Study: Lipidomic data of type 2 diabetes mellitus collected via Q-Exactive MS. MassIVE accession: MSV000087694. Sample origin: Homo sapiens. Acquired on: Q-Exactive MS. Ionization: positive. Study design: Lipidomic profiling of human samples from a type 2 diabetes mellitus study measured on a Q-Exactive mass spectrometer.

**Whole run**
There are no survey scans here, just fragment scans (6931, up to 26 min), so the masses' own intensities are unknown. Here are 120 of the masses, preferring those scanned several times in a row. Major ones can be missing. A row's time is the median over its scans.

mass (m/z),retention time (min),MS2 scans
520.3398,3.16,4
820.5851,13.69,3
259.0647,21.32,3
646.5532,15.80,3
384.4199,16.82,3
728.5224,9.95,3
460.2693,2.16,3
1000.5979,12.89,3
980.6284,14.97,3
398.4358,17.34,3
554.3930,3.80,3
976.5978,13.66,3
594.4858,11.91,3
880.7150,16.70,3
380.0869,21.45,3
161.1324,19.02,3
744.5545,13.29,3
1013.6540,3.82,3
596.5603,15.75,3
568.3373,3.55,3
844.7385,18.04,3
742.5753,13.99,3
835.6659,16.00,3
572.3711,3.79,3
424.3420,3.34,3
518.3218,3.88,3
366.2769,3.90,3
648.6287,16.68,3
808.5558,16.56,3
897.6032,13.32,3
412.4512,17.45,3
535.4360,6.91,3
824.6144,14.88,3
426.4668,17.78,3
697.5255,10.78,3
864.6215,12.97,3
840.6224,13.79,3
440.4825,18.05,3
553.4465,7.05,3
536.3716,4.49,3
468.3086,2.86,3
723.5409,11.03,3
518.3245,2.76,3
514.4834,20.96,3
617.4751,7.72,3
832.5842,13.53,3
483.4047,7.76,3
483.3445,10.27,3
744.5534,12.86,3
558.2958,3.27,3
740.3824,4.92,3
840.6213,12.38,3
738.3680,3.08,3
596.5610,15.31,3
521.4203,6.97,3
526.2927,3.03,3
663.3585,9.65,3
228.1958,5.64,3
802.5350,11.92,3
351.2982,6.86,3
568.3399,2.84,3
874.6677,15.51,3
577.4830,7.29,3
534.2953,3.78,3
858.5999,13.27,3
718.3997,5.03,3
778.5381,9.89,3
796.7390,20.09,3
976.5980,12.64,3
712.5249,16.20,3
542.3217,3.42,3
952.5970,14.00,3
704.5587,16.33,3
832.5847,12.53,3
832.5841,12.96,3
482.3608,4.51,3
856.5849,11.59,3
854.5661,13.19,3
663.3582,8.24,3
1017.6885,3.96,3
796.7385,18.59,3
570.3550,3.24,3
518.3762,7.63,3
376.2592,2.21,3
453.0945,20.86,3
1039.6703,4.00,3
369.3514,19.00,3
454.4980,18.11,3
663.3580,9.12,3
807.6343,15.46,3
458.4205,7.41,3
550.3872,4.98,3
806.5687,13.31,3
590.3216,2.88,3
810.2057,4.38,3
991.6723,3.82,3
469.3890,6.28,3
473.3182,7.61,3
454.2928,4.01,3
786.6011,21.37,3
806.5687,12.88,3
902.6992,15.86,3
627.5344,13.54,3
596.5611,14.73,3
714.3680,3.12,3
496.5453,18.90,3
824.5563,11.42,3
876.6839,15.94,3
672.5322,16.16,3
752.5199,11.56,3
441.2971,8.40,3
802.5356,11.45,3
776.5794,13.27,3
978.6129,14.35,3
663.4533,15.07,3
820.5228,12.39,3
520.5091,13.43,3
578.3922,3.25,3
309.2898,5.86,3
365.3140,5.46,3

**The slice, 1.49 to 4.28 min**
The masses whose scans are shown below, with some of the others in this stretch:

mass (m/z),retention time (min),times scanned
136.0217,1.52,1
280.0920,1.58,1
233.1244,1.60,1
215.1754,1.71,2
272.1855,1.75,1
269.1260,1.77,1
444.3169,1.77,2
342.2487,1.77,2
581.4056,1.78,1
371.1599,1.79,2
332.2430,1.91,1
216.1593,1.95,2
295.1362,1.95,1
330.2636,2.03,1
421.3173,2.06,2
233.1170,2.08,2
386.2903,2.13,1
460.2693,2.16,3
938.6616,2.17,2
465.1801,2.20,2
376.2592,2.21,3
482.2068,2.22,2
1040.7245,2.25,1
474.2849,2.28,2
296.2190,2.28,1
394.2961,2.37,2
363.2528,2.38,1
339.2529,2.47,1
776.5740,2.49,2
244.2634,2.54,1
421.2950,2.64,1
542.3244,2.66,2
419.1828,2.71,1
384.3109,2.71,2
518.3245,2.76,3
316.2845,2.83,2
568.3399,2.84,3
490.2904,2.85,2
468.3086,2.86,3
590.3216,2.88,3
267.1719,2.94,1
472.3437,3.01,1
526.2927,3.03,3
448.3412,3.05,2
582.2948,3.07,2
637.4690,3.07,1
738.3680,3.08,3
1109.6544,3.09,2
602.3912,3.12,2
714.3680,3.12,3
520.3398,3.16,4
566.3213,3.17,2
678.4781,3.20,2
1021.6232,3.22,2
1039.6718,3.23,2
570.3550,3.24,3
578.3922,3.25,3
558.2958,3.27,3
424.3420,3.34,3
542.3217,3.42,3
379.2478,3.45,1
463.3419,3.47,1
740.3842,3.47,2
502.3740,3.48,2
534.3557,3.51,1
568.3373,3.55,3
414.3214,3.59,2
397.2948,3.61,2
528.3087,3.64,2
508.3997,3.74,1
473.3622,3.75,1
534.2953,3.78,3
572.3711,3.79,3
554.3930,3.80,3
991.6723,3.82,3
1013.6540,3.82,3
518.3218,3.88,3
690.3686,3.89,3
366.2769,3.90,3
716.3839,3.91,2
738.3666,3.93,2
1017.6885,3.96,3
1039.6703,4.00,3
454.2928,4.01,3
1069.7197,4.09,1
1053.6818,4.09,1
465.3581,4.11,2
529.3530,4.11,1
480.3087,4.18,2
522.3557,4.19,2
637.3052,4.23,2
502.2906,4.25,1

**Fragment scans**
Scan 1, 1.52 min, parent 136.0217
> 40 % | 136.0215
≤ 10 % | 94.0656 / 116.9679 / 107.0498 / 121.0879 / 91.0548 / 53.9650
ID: No formula scored well. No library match.

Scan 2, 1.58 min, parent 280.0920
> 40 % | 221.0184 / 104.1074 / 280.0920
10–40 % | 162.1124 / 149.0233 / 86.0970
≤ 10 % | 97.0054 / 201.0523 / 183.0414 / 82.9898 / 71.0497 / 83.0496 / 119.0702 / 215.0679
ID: C8H20NO6P, seen as [M+Na]+; assigned to Glycero-3-phosphocholine, C[N+](C)(C)CCOP(=O)([O-])OCC(O)CO. (p = 0.94). Likely class: Glycerophospholipids.
Possible structures for C8H20NO6P [M+Na]+ (probability):
Glycero-3-phosphocholine, C[N+](C)(C)CCOP(=O)([O-])OCC(O)CO, p=0.94
other, p=0.06
Peak assignments:
280.0920 C8H20NNaO6P+ precursor
221.0184 C5H11NaO6P+ (*CCOP(=O)([O-])OCC(O)CO)
201.0523 C5H14O6P+
183.0414 C5H12O5P+
162.1124 C7H16NO3+
104.1074 C5H14NO+ choline
86.0970 C5H12N+
83.0496 C5H7O+
71.0497 C4H7O+

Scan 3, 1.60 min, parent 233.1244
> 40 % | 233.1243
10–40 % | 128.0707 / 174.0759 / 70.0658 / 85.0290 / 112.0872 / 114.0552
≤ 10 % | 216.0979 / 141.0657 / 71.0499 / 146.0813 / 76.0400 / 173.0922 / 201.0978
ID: Level 3: related to the [M+H]+ ion of 3-hydroxybutyroyl arginine, CC(O)CC(=O)NC(=N)NCCCC(N)C(=O)O, with -C2H4 (-28.0313 Da). (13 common, 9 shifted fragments) Likely C8H16N4O4, observed as [M+H]+. The formula is firmer than the structure.
Peak assignments:
233.1243 C8H17N4O4+ precursor
216.0979 C8H14N3O4+
174.0759 C7H12NO4+
173.0922 C7H13N2O3+
146.0813 C6H12NO3+
141.0657 C6H9N2O2+
128.0707 C6H10NO2+
114.0552 C5H8NO2+
112.0872 C5H10N3+
85.0290 C4H5O2+
76.0400 C2H6NO2+
71.0499 C4H7O+
70.0658 C4H8N+

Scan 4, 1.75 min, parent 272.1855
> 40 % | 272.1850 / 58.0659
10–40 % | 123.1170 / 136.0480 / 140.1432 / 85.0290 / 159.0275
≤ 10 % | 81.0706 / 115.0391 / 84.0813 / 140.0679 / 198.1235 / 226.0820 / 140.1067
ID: C14H26NO4+; most likely C14H25NO4 as [M+H]+. No structure assigned. (p = 0.92). Likely class: Fatty Acyls.
Possible structures for C14H25NO4 [M+H]+ (probability):
COC(=O)CCC(=O)OC1CC(C)(C)NC(C)(C)C1, p=0.25
CC1(C)CC(OC(=O)CCCC(=O)O)CC(C)(C)N1, p=0.23
CC(CC(=O)OC1CC(C)(C)NC(C)(C)C1)C(=O)O, p=0.04
other, p=0.48
Peak assignments:
272.1850 C14H26NO4+ precursor
140.1432 C9H18N+
140.1067 C8H14NO+
123.1170 C9H15+
115.0391 C5H7O3+
85.0290 C4H5O2+
84.0813 C5H10N+
81.0706 C6H9+
58.0659 C3H8N+

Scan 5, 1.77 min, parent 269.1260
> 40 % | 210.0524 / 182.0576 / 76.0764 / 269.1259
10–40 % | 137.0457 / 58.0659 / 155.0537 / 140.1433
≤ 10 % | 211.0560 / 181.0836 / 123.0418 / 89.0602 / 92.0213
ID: Ion formula C14H18N2NaO2+; adduct and structure open. Another ion of the same compound would help confirm this. (p = 0.96).
Peak assignments:
269.1259 C14H18N2NaO2+ precursor
210.0524 C11H9NNaO2+
182.0576 C10H9NNaO+
123.0418 C5H8NaO2+
76.0764 C3H10NO+
58.0659 C3H8N+

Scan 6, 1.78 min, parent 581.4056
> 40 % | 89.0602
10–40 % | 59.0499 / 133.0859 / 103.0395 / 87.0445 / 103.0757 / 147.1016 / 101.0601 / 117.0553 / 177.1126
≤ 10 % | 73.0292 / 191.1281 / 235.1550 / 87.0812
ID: Low-mass fragments fit 147.1016 C7H15O3+, 133.0859 C6H13O3+, 117.0553 C5H9O3+, 103.0757 C5H11O2+, 103.0395 C4H7O3+, 101.0601 C5H9O2+, 89.0602 C4H9O2+, 87.0445 C4H7O2+, 73.0292 C3H5O2+. Often a marker: 133.0859 (polyethylene glycol unit), 89.0602 (polyethylene glycol unit); isomers are possible. No formula scored well. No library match.

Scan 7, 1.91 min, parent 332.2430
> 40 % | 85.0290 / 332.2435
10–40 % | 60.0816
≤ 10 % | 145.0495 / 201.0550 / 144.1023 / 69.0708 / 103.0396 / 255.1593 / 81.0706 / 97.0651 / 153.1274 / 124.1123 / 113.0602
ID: acylcarnitine; CAR 10:0;O; C17H33NO5; [M+H]+.
Peak assignments:
332.2435 C17H34NO5+ precursor
255.1593 C14H23O4+
145.0495 C6H9O4+
144.1023 C7H14NO2+
103.0396 C4H7O3+
85.0290 C4H5O2+
81.0706 C6H9+
69.0708 C5H9+
60.0816 C3H10N+

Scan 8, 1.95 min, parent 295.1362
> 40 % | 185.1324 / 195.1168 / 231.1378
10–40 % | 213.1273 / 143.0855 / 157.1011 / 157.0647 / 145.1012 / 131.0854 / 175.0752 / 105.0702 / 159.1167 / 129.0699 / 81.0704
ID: C16H23O3S+; most likely C16H22O3S as [M+H]+. No structure assigned. (p = 0.90).
Peak assignments:
231.1378 C15H19O2+
213.1273 C15H17O+
195.1168 C15H15+
185.1324 C14H17+
175.0752 C11H11O2+
159.1167 C12H15+
157.1011 C12H13+
157.0647 C11H9O+
145.1012 C11H13+
143.0855 C11H11+
131.0854 C10H11+
129.0699 C10H9+
105.0702 C8H9+
81.0704 C6H9+

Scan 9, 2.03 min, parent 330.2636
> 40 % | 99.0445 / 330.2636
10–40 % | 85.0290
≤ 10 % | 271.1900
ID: Ion formula C18H36NO4+; adduct and structure open. (p = 1.00).
Peak assignments:
330.2636 C18H36NO4+ precursor
99.0445 C5H7O2+
85.0290 C4H5O2+

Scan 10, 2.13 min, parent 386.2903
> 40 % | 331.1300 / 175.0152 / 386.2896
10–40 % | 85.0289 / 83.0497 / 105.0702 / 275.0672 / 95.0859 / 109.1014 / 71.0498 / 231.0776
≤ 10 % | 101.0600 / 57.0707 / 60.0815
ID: Ion formula probably C21H40NO5+. This scan alone may not settle the call. Much of the strong signal is not assigned to this ion.

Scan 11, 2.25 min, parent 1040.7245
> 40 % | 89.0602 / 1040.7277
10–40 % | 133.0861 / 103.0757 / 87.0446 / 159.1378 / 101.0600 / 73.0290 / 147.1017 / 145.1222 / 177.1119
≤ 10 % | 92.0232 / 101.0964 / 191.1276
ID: Low-mass fragments fit 147.1017 C7H15O3+, 133.0861 C6H13O3+, 103.0757 C5H11O2+, 101.0964 C6H13O+, 101.0600 C5H9O2+, 89.0602 C4H9O2+, 87.0446 C4H7O2+, 73.0290 C3H5O2+. Often a marker: 133.0861 (polyethylene glycol unit), 89.0602 (polyethylene glycol unit); isomers are possible. No formula scored well. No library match.

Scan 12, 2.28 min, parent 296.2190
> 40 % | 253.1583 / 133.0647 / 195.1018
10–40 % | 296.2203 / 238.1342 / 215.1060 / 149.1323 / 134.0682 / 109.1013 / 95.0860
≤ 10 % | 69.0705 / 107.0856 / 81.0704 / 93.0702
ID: Low-mass fragments fit 95.0860 C7H11+, 81.0704 C6H9+, 69.0705 C5H9+. No formula scored well. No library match.

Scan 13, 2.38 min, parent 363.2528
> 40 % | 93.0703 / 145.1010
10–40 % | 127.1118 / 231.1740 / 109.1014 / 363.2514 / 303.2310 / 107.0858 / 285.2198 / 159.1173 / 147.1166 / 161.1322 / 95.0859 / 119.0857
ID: Ion formula C22H35O4+; adduct and structure open. (p = 1.00).
Peak assignments:
363.2514 C22H35O4+ precursor
161.1322 C12H17+
159.1173 C12H15+
147.1166 C11H15+
145.1010 C11H13+
127.1118 C8H15O+
119.0857 C9H11+
109.1014 C8H13+
107.0858 C8H11+
95.0859 C7H11+
93.0703 C7H9+

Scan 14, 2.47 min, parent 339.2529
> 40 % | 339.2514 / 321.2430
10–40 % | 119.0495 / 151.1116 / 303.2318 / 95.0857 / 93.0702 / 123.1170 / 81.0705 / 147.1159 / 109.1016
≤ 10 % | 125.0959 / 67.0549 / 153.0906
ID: Precursor loses H2O to 321.2430, 2 H2O to 303.2318. Low-mass fragments fit 123.1170 C9H15+, 109.1016 C8H13+, 95.0857 C7H11+, 93.0702 C7H9+, 81.0705 C6H9+, 67.0549 C5H7+. No formula scored well. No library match.

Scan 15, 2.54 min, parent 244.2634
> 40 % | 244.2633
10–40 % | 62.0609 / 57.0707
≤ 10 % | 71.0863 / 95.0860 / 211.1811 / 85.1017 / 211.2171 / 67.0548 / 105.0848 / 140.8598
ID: C15H34NO+; most likely C15H33NO as [M+H]+. No structure assigned. (p = 0.96).
Possible structures for C15H33NO [M+H]+ (probability):
2-(tridecan-2-ylamino)ethanol, CCCCCCCCCCCC(C)NCCO, p=0.15
other, p=0.85
Peak assignments:
244.2633 C15H34NO+ precursor
95.0860 C7H11+
85.1017 C6H13+
71.0863 C5H11+
67.0548 C5H7+
62.0609 C2H8NO+
57.0707 C4H9+

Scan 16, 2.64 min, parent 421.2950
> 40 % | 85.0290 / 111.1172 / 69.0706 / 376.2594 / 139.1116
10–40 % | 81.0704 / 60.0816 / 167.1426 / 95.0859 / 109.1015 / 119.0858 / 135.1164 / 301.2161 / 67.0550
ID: Ion formula probably C25H41O5+. (p = 0.57).
Peak assignments:
167.1426 C11H19O+
139.1116 C9H15O+
135.1164 C10H15+
119.0858 C9H11+
111.1172 C8H15+
109.1015 C8H13+
95.0859 C7H11+
85.0290 C4H5O2+
81.0704 C6H9+
69.0706 C5H9+
67.0550 C5H7+

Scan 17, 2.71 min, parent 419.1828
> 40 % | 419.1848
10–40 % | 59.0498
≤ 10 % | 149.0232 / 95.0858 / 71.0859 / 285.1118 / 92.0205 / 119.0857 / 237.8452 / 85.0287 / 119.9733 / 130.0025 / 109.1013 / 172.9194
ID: Ion formula C24H28NaO5+; adduct and structure open. Another ion of the same compound would help confirm this. (p = 0.94).
Peak assignments:
419.1848 C24H28NaO5+ precursor
149.0232 C8H5O3+
119.0857 C9H11+
109.1013 C8H13+
95.0858 C7H11+
85.0287 C4H5O2+
71.0859 C5H11+
59.0498 C3H7O+

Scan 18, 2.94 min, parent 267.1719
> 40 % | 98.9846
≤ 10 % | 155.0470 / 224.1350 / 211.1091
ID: C12H27O4P, seen as [M+H]+; assigned to Tributyl phosphate, CCCCOP(=O)(OCCCC)OCCCC. (p = 0.91). Likely class: Organic phosphoric acids and derivatives.
Possible structures for C12H27O4P [M+H]+ (probability):
Tributyl phosphate, CCCCOP(=O)(OCCCC)OCCCC, p=0.91
other, p=0.09
Peak assignments:
155.0470 C4H12O4P+
98.9846 H4O4P+

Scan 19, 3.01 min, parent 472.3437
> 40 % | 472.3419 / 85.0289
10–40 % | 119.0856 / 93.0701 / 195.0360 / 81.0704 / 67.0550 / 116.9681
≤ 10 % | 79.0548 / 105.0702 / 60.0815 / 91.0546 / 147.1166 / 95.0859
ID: Ion formula C29H46NO4+; adduct and structure open. (p = 0.91). Likely class: Fatty Acyls.
Peak assignments:
472.3419 C29H46NO4+ precursor
147.1166 C11H15+
119.0856 C9H11+
105.0702 C8H9+
95.0859 C7H11+
93.0701 C7H9+
91.0546 C7H7+
85.0289 C4H5O2+
81.0704 C6H9+
79.0548 C6H7+
67.0550 C5H7+
60.0815 C3H10N+

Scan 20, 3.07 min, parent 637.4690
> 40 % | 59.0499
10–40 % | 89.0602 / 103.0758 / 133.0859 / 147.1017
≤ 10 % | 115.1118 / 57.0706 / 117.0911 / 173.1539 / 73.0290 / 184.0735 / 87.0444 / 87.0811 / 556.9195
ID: Low-mass fragments fit 173.1539 C10H21O2+, 147.1017 C7H15O3+, 133.0859 C6H13O3+, 117.0911 C6H13O2+, 115.1118 C7H15O+, 103.0758 C5H11O2+, 89.0602 C4H9O2+, 73.0290 C3H5O2+. Often a marker: 133.0859 (polyethylene glycol unit), 89.0602 (polyethylene glycol unit); isomers are possible. No formula scored well. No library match.

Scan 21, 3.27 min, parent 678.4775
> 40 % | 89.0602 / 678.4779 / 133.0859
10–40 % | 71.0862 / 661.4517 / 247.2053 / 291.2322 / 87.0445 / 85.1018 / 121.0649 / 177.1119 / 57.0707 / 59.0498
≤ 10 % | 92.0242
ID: Ion formula C35H68NO11+; adduct and structure open. (p = 0.99). Likely class: Phenol ethers.
Peak assignments:
678.4779 C35H68NO11+ precursor
291.2322 C19H31O2+
177.1119 C8H17O4+
133.0859 C6H13O3+
121.0649 C8H9O+
89.0602 C4H9O2+
87.0445 C4H7O2+
85.1018 C6H13+
71.0862 C5H11+
59.0498 C3H7O+
57.0707 C4H9+

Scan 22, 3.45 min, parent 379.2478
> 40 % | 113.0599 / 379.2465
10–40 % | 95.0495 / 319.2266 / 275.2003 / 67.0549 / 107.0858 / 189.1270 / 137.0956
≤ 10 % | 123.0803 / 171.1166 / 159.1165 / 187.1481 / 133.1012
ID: Ion formula C22H35O5+; adduct and structure open. (p = 0.99).
Peak assignments:
379.2465 C22H35O5+ precursor
187.1481 C14H19+
171.1166 C13H15+
159.1165 C12H15+
137.0956 C9H13O+
133.1012 C10H13+
123.0803 C8H11O+
113.0599 C6H9O2+
107.0858 C8H11+
95.0495 C6H7O+
67.0549 C5H7+

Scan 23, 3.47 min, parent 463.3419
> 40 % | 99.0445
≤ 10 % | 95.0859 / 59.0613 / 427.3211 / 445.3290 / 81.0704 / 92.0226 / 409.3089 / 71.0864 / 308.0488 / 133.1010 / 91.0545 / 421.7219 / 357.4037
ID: Ranked ion formulas (unconfirmed): C28H47O5+, score 0.87. Under C28H47O5+: peaks explained: 427.3211 C28H43O3+, 133.1010 C10H13+, 99.0445 C5H7O2+, 95.0859 C7H11+, 81.0704 C6H9+, 71.0864 C5H11+. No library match.

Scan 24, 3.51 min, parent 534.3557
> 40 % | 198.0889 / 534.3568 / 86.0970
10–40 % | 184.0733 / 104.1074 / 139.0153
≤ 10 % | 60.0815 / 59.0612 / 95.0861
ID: LPC 19:2, C27H52NO7P, [M+H]+; lysophosphatidylcholine by its class-specific fragments.
Peak assignments:
534.3568 C27H53NO7P+ precursor
198.0889 C6H17NO4P+
184.0733 C5H15NO4P+
139.0153 C3H8O4P+
104.1074 C5H14NO+
86.0970 C5H12N+
60.0815 C3H10N+

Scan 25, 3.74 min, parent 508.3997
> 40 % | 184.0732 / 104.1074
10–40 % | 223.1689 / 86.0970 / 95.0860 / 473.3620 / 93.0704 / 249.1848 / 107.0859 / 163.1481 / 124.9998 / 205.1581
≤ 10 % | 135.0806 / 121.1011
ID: Low-mass fragments fit 163.1481 C12H19+, 135.0806 C9H11O+, 121.1011 C9H13+, 107.0859 C8H11+, 104.1074 C5H14NO+, 95.0860 C7H11+, 93.0704 C7H9+, 86.0970 C5H12N+. Often a marker: 104.1074 (choline); isomers are possible. No formula scored well. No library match.

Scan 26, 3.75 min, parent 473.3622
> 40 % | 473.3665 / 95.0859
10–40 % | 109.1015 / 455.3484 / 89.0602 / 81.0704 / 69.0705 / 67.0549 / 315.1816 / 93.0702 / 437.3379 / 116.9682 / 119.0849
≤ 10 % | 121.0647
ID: Ion formula C30H49O4+; adduct and structure open. (p = 1.00).
Peak assignments:
473.3665 C30H49O4+ precursor
121.0647 C8H9O+
109.1015 C8H13+
95.0859 C7H11+
93.0702 C7H9+
81.0704 C6H9+
69.0705 C5H9+
67.0549 C5H7+

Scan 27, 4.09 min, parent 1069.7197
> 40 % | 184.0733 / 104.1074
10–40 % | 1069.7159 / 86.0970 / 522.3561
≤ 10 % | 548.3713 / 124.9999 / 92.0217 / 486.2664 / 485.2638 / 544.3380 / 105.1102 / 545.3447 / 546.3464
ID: Low-mass fragments fit 104.1074 C5H14NO+, 86.0970 C5H12N+. Often a marker: 104.1074 (choline); isomers are possible. No formula scored well. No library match.

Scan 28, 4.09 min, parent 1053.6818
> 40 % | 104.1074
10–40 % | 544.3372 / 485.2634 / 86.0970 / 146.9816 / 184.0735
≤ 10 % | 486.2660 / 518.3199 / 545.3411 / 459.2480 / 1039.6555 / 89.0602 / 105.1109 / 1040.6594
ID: Low-mass fragments fit 104.1074 C5H14NO+, 89.0602 C4H9O2+, 86.0970 C5H12N+. Often a marker: 104.1074 (choline); isomers are possible. No formula scored well. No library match.

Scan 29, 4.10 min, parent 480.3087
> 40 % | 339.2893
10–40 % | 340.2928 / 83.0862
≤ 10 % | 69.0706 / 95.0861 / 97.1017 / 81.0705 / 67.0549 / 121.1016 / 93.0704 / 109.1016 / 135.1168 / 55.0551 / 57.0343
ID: Lipid: LPE 18:1 (C23H46NO7P, [M+H]+).
Peak assignments:
339.2893 C21H39O3+
135.1168 C10H15+
121.1016 C9H13+
109.1016 C8H13+
97.1017 C7H13+
95.0861 C7H11+
93.0704 C7H9+
83.0862 C6H11+
81.0705 C6H9+
69.0706 C5H9+
67.0549 C5H7+
55.0551 C4H7+

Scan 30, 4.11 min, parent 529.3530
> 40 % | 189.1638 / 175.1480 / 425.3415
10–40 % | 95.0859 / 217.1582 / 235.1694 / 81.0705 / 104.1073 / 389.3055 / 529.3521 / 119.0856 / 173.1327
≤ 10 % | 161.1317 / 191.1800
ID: C32H49O6+; most likely C32H48O6 as [M+H]+. No structure assigned. (p = 0.73).
Possible structures for C32H48O6 [M+H]+ (probability):
CC1(C(=O)OCC(=O)O)CCC2(C)CCC3(C)C(=CC(=O)C4C5(C)CCC(O)C(C)(C)C5CCC43C)C2C1, p=0.10
CC1(C(=O)O)CCC2(C)CCC3(C)C(=CC(=O)C4C5(C)CCC(OCC(=O)O)C(C)(C)C5CCC43C)C2C1, p=0.06
other, p=0.84
Peak assignments:
529.3521 C32H49O6+ precursor
425.3415 C29H45O2+
389.3055 C25H41O3+
235.1694 C15H23O2+
191.1800 C14H23+
189.1638 C14H21+
175.1480 C13H19+
173.1327 C13H17+
119.0856 C9H11+
95.0859 C7H11+
81.0705 C6H9+

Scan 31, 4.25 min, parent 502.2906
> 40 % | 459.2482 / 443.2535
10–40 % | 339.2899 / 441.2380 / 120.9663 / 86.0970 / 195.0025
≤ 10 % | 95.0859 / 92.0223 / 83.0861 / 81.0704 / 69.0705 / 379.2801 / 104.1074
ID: Comes out with scan 29, and together they fit one molecule, C23H46NO7P, as [M+H]+ there and [M+Na]+ here. Level 3: C23H46NO7P | [M+Na]+ | LPE 18:1 or isomer.
Peak assignments:
459.2482 C21H41NaO7P+
441.2380 C21H39NaO6P+
339.2899 C21H39O3+
95.0859 C7H11+
83.0861 C6H11+
81.0704 C6H9+

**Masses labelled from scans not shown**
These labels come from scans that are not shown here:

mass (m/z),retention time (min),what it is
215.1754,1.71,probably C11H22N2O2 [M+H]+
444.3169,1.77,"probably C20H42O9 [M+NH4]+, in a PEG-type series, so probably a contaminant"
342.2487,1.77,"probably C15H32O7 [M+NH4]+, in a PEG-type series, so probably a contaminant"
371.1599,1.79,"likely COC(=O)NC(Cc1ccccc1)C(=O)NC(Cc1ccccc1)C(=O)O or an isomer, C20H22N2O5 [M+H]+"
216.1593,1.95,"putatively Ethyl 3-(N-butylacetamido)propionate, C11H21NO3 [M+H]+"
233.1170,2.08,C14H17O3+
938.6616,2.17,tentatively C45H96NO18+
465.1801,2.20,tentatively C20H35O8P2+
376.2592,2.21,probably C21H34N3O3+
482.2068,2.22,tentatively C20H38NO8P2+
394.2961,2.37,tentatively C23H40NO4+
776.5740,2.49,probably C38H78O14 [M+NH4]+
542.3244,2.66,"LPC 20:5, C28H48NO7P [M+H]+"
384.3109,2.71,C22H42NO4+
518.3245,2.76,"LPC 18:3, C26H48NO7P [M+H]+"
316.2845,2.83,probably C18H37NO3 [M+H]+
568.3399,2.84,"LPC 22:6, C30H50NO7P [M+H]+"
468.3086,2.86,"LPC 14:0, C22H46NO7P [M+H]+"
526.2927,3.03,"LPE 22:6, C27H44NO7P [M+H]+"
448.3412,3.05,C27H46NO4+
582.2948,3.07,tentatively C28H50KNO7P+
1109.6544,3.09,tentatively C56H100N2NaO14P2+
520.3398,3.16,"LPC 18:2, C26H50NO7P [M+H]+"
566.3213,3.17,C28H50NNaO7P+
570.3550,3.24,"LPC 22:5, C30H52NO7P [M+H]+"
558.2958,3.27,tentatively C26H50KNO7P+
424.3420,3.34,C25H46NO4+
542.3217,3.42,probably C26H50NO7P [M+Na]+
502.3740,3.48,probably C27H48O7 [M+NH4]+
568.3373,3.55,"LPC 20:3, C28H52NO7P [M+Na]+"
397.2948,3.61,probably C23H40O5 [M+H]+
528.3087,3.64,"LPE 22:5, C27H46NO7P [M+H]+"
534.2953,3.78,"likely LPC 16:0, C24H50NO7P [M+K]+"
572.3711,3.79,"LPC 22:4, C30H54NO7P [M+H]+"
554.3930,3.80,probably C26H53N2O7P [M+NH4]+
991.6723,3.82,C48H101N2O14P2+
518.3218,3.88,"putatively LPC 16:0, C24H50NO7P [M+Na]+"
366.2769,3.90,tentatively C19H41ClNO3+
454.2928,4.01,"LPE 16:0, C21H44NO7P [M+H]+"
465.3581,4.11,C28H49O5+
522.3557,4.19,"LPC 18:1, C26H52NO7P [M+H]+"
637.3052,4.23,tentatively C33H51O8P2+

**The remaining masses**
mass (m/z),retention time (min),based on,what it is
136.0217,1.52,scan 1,unknown
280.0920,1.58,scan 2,"Glycero-3-phosphocholine, C8H20NO6P [M+Na]+"
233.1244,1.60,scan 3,probably C8H16N4O4 [M+H]+
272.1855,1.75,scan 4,probably C14H25NO4 [M+H]+
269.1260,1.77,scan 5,probably C14H18N2NaO2+
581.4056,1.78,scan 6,unknown
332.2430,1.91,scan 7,"CAR 10:0;O, C17H33NO5 [M+H]+"
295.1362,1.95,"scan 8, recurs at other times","probably C16H22O3S [M+H]+ (perhaps background, or a peak's tail)"
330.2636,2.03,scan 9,C18H36NO4+
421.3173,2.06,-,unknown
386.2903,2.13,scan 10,tentatively C21H40NO5+ (the spectrum may be mixed)
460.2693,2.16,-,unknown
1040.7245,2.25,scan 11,unknown
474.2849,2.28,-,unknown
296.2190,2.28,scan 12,unknown
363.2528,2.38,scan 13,C22H35O4+
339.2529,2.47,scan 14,unknown
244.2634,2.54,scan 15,probably C15H33NO [M+H]+
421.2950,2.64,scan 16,tentatively C25H41O5+
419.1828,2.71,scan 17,probably C24H28NaO5+
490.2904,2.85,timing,probably [M+Na]+ of the molecule that gives 468.3086 (LPC 14:0)
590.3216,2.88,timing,probably [M+Na]+ of the molecule that gives 568.3399 (LPC 22:6)
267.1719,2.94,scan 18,"Tributyl phosphate, C12H27O4P [M+H]+, usually a lab contaminant"
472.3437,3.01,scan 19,C29H46NO4+
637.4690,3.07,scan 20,unknown
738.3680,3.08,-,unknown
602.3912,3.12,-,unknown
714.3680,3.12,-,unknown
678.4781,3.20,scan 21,C35H68NO11+
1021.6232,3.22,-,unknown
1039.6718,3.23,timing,probably [2M+H]+ of the molecule that gives 520.3398 (LPC 18:2)
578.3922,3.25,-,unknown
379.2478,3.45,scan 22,C22H35O5+
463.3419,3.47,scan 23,unknown
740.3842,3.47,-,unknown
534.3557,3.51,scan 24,"LPC 19:2, C27H52NO7P [M+H]+"
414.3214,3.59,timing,probably [M+NH4]+ of the molecule that gives 397.2948 (C23H40O5)
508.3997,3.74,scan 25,unknown
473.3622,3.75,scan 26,C30H49O4+
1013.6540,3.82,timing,probably [2M+Na]+ of the molecule that gives 518.3218 (putatively LPC 16:0)
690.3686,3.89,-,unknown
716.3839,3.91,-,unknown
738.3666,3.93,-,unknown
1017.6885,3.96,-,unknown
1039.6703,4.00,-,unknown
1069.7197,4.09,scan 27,unknown
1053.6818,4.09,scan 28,unknown
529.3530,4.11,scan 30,probably C32H48O6 [M+H]+
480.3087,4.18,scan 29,"LPE 18:1, C23H46NO7P [M+H]+"
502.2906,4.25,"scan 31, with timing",probably [M+Na]+ of the molecule that gives 480.3087 (LPE 18:1)

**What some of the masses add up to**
- At 2.84 min, 2 masses probably come from one molecule, LPC 22:6 (C30H50NO7P): 568.3399 [M+H]+ and 590.3216 [M+Na]+.
- At 2.86 min, 2 masses probably come from one molecule, LPC 14:0 (C22H46NO7P): 468.3086 [M+H]+ and 490.2904 [M+Na]+.
- At 3.16 min, 2 masses probably come from one molecule, LPC 18:2 (C26H50NO7P): 520.3398 [M+H]+ and 1039.6718 [2M+H]+.
- At 3.61 min, 2 masses probably come from one molecule, C23H40O5: 397.2948 [M+H]+ and 414.3214 [M+NH4]+.
- At 3.88 min, 2 masses probably come from one molecule, putatively LPC 16:0 (C24H50NO7P): 518.3218 [M+Na]+ and 1013.6540 [2M+Na]+.
- At 4.18 min, 2 masses probably come from one molecule, LPE 18:1 (C23H46NO7P): 480.3087 [M+H]+ and 502.2906 [M+Na]+.